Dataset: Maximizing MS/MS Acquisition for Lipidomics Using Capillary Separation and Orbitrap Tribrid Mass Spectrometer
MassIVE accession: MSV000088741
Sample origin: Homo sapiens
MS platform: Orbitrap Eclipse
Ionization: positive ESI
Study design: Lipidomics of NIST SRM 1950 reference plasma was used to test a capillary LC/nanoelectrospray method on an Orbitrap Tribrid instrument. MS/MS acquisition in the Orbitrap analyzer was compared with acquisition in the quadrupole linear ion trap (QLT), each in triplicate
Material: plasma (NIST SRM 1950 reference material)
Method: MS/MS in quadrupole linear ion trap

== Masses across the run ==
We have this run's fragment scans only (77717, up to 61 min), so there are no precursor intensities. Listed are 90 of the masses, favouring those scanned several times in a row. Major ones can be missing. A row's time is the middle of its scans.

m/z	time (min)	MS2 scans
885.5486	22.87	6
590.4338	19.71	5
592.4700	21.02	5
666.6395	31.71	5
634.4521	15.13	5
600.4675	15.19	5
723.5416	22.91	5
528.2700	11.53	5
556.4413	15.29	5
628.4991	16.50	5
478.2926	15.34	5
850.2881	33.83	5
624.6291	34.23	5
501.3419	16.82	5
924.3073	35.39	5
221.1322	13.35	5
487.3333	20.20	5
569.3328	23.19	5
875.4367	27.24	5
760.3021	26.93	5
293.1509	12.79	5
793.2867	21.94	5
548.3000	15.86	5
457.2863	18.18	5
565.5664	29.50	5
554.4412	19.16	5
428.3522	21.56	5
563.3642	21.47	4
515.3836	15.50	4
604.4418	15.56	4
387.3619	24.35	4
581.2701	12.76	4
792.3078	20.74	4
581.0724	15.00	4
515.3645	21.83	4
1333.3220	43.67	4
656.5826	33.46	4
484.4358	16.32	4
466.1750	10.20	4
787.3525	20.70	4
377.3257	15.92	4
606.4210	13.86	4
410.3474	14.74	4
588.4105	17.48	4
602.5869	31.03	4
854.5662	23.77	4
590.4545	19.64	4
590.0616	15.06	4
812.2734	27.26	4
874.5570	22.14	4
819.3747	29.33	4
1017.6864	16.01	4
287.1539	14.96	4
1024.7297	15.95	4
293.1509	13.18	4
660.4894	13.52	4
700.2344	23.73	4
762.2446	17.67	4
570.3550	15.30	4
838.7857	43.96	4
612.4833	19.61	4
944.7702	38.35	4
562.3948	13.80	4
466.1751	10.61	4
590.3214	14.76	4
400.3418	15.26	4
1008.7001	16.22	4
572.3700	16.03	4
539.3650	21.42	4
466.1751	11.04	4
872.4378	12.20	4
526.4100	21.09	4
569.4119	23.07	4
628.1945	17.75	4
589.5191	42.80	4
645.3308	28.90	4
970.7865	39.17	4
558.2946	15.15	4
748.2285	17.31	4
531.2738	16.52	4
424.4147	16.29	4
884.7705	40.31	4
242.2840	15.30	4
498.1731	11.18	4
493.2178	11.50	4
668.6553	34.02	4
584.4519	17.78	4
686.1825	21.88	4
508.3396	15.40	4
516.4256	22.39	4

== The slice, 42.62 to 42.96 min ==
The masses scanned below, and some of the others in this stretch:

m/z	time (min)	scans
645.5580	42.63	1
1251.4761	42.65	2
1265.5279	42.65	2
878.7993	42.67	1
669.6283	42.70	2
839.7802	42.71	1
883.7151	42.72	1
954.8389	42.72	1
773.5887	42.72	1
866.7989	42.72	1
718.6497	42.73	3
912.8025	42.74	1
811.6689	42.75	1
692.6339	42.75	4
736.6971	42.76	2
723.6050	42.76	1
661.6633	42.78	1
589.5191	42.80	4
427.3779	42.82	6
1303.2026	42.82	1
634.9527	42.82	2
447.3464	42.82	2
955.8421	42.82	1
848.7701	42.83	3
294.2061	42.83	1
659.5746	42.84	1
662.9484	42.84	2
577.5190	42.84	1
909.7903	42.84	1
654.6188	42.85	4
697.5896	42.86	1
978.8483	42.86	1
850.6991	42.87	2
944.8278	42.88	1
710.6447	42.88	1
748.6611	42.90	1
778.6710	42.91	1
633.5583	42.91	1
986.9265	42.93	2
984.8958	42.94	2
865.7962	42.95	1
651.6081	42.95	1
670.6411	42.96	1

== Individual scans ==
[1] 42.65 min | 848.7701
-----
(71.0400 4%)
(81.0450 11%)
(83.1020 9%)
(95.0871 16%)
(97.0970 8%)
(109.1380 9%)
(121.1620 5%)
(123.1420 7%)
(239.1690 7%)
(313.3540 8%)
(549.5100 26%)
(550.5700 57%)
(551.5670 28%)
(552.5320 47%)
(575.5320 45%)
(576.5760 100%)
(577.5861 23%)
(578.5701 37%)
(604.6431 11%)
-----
Ion formula probably C53H102NO6+.

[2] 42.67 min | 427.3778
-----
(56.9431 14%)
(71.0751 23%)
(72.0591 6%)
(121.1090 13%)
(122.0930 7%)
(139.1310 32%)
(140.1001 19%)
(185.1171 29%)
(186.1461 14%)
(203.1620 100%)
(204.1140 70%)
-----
Ion formula C26H51O4+; adduct and structure open. A better scan would help confirm this. Some main peaks are unassigned, so the spectrum may be mixed.

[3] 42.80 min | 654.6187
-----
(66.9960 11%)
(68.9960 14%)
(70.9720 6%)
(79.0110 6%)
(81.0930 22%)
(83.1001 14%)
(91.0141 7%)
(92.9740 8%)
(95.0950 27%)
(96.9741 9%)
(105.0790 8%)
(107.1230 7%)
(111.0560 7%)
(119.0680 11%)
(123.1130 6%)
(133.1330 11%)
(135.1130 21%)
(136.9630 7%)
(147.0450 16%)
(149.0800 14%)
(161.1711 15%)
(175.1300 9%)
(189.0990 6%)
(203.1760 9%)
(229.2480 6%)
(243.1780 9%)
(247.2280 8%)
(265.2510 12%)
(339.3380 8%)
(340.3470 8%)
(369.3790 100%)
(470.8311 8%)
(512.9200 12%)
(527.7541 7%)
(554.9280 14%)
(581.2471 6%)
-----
Ion formula C44H80NO2+; adduct and structure open. A better scan would help confirm this.

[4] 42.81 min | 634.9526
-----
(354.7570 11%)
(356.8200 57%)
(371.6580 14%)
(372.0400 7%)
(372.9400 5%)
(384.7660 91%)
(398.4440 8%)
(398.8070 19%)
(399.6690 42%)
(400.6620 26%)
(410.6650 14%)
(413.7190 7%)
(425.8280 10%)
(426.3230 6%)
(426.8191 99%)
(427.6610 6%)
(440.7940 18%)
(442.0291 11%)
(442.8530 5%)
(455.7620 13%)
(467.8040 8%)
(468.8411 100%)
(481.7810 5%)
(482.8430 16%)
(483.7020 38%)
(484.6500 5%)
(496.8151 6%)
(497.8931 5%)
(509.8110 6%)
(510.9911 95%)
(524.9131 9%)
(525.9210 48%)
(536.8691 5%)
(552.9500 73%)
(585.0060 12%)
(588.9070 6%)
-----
Reads as inorganic or metal-containing ion. (p = 0.65)

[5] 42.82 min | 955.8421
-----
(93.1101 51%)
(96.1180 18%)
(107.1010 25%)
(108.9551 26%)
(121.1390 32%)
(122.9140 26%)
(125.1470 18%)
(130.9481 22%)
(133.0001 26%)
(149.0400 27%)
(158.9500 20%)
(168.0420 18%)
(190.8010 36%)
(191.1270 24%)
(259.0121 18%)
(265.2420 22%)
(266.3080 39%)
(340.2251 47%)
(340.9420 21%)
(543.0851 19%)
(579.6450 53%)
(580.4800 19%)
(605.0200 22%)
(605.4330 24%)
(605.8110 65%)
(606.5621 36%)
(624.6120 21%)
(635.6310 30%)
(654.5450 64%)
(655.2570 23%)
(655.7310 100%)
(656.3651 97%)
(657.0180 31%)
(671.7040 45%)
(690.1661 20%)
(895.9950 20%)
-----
Ion formula probably C60H111N2O6+. Another ion of the same compound would help confirm this.

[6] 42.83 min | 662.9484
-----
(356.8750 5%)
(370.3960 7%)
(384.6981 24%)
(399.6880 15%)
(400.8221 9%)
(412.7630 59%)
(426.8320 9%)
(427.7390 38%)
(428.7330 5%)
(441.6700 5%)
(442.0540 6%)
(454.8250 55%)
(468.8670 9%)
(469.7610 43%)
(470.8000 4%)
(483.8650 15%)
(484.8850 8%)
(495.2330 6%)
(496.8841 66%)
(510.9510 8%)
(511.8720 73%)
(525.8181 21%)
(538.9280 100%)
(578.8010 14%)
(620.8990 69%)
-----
Reads as inorganic or metal-containing ion. (p = 0.65)

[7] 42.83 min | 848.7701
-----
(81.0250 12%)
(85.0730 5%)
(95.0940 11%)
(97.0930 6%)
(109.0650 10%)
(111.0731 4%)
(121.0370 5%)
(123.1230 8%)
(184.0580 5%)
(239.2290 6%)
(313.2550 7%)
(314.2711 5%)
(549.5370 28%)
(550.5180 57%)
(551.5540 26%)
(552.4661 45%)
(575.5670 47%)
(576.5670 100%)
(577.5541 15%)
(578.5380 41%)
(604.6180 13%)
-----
Ion formula probably C53H102NO6+.

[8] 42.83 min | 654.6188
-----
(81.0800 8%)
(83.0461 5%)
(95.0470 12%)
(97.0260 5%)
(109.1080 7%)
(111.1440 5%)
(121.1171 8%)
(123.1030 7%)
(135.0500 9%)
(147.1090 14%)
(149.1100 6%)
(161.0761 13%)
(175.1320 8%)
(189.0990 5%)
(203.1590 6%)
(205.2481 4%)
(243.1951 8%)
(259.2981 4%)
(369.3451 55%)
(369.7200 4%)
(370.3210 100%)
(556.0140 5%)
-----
A weak lead: CE 17:1, C44H76O2, [M+NH4]+. (p = 0.57).
Peaks:
- m/z 370.3210 C26H42O+•

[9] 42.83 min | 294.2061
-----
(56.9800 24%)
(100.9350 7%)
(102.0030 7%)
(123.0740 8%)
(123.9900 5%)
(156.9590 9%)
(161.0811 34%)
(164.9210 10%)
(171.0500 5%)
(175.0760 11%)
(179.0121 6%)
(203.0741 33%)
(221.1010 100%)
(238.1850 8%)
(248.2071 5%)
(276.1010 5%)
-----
Ion formula probably C17H28NO3+. Some main peaks are unassigned, so the spectrum may be mixed.

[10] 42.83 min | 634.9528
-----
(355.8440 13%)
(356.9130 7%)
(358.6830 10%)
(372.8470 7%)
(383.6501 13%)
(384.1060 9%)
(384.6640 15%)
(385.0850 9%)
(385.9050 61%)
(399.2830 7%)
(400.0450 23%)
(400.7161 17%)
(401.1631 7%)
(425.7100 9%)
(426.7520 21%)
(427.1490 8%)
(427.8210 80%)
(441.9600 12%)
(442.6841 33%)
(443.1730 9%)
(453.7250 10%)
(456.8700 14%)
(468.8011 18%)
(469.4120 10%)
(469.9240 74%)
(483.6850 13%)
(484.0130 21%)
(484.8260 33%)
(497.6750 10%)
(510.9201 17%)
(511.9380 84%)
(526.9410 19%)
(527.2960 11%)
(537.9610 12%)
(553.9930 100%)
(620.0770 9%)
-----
Reads as inorganic or metal-containing ion. (p = 0.65)

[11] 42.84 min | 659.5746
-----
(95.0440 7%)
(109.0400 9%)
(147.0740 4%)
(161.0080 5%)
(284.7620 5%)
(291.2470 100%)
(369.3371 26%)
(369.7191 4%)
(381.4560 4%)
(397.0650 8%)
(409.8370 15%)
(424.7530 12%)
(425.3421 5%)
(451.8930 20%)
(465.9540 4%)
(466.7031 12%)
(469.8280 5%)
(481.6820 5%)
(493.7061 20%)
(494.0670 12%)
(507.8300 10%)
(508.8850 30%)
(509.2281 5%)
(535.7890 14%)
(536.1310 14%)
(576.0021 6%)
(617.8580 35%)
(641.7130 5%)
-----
Comes out with scan 8, and together they fit one molecule, C44H76O2, as [M+NH4]+ there and [M+Na]+ here. That would make the ion C44H76NaO2+.

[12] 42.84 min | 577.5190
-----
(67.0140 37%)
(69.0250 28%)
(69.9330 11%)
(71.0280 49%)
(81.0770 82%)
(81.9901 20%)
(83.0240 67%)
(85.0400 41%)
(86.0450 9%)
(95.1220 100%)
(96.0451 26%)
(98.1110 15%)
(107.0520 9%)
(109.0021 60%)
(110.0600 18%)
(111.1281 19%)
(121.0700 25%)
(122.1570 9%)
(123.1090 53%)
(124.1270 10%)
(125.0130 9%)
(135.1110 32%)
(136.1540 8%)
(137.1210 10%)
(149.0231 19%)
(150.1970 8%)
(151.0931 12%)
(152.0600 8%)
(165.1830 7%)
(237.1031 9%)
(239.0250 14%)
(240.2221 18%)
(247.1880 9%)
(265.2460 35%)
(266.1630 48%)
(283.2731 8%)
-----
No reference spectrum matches. Formula: undetermined.

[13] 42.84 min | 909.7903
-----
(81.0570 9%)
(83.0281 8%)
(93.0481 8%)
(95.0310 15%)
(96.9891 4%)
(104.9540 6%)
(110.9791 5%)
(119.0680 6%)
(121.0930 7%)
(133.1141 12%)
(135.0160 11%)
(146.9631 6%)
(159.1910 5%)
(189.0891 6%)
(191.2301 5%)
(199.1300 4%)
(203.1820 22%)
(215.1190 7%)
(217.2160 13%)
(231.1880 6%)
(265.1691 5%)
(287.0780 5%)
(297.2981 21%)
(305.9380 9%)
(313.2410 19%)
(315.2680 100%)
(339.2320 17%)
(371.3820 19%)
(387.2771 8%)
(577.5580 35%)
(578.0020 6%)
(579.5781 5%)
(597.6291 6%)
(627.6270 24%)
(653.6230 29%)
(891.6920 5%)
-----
Ion formula probably C59H105O6+. (p = 0.81).
Peaks:
- m/z 217.2160 C13H29O2+
- m/z 315.2680 C22H35O+
- m/z 339.2320 C23H31O2+
- m/z 627.6270 C40H83O4+
- m/z 653.6230 C45H81O2+

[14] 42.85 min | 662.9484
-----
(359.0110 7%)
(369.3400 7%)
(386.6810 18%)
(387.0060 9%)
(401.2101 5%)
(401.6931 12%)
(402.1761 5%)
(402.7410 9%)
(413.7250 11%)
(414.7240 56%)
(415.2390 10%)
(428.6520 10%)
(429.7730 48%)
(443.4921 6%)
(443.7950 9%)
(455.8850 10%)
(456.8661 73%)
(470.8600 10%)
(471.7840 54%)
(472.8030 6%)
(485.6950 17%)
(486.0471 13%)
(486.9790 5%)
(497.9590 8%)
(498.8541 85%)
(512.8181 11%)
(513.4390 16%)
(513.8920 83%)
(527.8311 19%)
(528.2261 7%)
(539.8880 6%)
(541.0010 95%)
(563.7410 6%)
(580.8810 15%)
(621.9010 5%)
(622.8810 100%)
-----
Reads as inorganic or metal-containing ion. (p = 0.65)

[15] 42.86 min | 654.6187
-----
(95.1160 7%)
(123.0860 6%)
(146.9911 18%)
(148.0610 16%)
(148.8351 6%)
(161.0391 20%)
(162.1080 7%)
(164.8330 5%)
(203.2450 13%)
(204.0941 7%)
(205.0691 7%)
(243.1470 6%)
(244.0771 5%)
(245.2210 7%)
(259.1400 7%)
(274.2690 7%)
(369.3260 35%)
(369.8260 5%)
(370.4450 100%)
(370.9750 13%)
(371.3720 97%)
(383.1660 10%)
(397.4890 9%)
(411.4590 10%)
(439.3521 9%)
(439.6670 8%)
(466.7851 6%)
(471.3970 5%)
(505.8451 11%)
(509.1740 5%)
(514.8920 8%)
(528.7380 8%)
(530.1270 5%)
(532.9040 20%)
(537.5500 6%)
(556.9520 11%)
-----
Ion formula C44H80NO2+; adduct and structure open. A better scan would help confirm this. Some main peaks are unassigned, so the spectrum may be mixed.

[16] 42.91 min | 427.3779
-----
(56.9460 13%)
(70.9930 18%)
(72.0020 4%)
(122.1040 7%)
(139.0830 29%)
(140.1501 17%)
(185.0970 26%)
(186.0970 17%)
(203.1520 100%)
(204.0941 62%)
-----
Ion formula C26H51O4+; adduct and structure open. A better scan would help confirm this. Some main peaks are unassigned, so the spectrum may be mixed.

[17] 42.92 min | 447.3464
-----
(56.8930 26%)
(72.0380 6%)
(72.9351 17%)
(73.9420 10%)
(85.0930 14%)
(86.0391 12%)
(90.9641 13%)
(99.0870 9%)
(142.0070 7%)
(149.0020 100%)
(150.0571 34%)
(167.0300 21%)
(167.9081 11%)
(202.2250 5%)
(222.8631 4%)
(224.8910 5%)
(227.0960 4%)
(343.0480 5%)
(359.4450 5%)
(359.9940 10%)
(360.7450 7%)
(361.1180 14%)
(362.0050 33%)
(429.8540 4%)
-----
Ion formula probably C28H47O4+. Some main peaks are unassigned, so the spectrum may be mixed.

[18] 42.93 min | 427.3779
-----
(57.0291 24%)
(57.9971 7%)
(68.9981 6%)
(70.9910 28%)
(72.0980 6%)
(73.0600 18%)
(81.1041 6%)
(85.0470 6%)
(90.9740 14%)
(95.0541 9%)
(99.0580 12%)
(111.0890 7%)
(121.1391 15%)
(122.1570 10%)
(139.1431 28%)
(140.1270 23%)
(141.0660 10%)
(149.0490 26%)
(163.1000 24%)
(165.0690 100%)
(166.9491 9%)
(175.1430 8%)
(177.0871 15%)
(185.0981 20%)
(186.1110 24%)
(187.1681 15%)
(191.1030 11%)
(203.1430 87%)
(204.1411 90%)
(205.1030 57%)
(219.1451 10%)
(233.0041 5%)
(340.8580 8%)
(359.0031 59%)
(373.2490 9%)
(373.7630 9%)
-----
Ion formula probably C26H51O4+. Some main peaks are unassigned, so the spectrum may be mixed.

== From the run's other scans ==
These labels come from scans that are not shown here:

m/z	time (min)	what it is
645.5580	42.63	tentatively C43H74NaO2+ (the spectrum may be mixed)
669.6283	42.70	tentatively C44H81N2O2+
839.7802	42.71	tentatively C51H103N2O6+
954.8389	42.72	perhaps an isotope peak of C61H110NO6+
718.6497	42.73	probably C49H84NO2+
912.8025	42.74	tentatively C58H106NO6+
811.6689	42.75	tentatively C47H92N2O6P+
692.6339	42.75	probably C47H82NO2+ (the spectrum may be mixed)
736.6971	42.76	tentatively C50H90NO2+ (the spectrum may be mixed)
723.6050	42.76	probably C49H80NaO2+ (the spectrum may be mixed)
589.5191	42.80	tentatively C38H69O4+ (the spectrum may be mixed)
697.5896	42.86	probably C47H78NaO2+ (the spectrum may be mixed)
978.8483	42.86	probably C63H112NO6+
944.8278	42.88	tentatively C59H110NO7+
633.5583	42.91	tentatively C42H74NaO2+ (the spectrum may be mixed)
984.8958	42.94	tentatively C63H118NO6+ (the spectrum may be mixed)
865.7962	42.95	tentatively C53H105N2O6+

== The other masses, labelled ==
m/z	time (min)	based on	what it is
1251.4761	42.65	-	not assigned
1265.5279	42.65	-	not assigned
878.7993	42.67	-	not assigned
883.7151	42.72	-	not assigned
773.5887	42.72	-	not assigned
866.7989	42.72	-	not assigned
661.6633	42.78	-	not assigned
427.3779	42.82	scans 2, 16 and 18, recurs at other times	probably C26H51O4+ (the spectrum may be mixed) (perhaps background, or a peak's tail)
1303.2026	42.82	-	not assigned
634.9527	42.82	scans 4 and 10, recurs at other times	probably an inorganic or metal-containing ion (perhaps background, or a peak's tail)
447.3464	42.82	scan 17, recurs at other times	tentatively C28H47O4+ (the spectrum may be mixed) (perhaps background, or a peak's tail)
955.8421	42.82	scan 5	tentatively C60H111N2O6+
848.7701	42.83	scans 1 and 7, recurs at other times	tentatively C53H102NO6+ (perhaps background, or a peak's tail)
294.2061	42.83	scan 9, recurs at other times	tentatively C17H28NO3+ (the spectrum may be mixed) (perhaps background, or a peak's tail)
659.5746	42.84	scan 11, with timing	probably [M+Na]+ of the molecule that gives 654.6188 (tentatively CE 17:1)
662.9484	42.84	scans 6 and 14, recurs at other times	probably an inorganic or metal-containing ion (perhaps background, or a peak's tail)
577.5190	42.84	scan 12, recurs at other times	not assigned (perhaps background, or a peak's tail)
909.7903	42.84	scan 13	tentatively C59H105O6+
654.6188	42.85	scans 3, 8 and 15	tentatively CE 17:1, C44H76O2 [M+NH4]+
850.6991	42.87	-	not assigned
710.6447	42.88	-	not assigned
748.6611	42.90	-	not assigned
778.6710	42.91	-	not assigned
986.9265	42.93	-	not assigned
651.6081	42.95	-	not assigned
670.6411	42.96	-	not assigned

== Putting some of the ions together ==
- At 42.85 min, 2 masses probably come from one molecule, tentatively CE 17:1 (C44H76O2): 654.6188 [M+NH4]+ and 659.5746 [M+Na]+.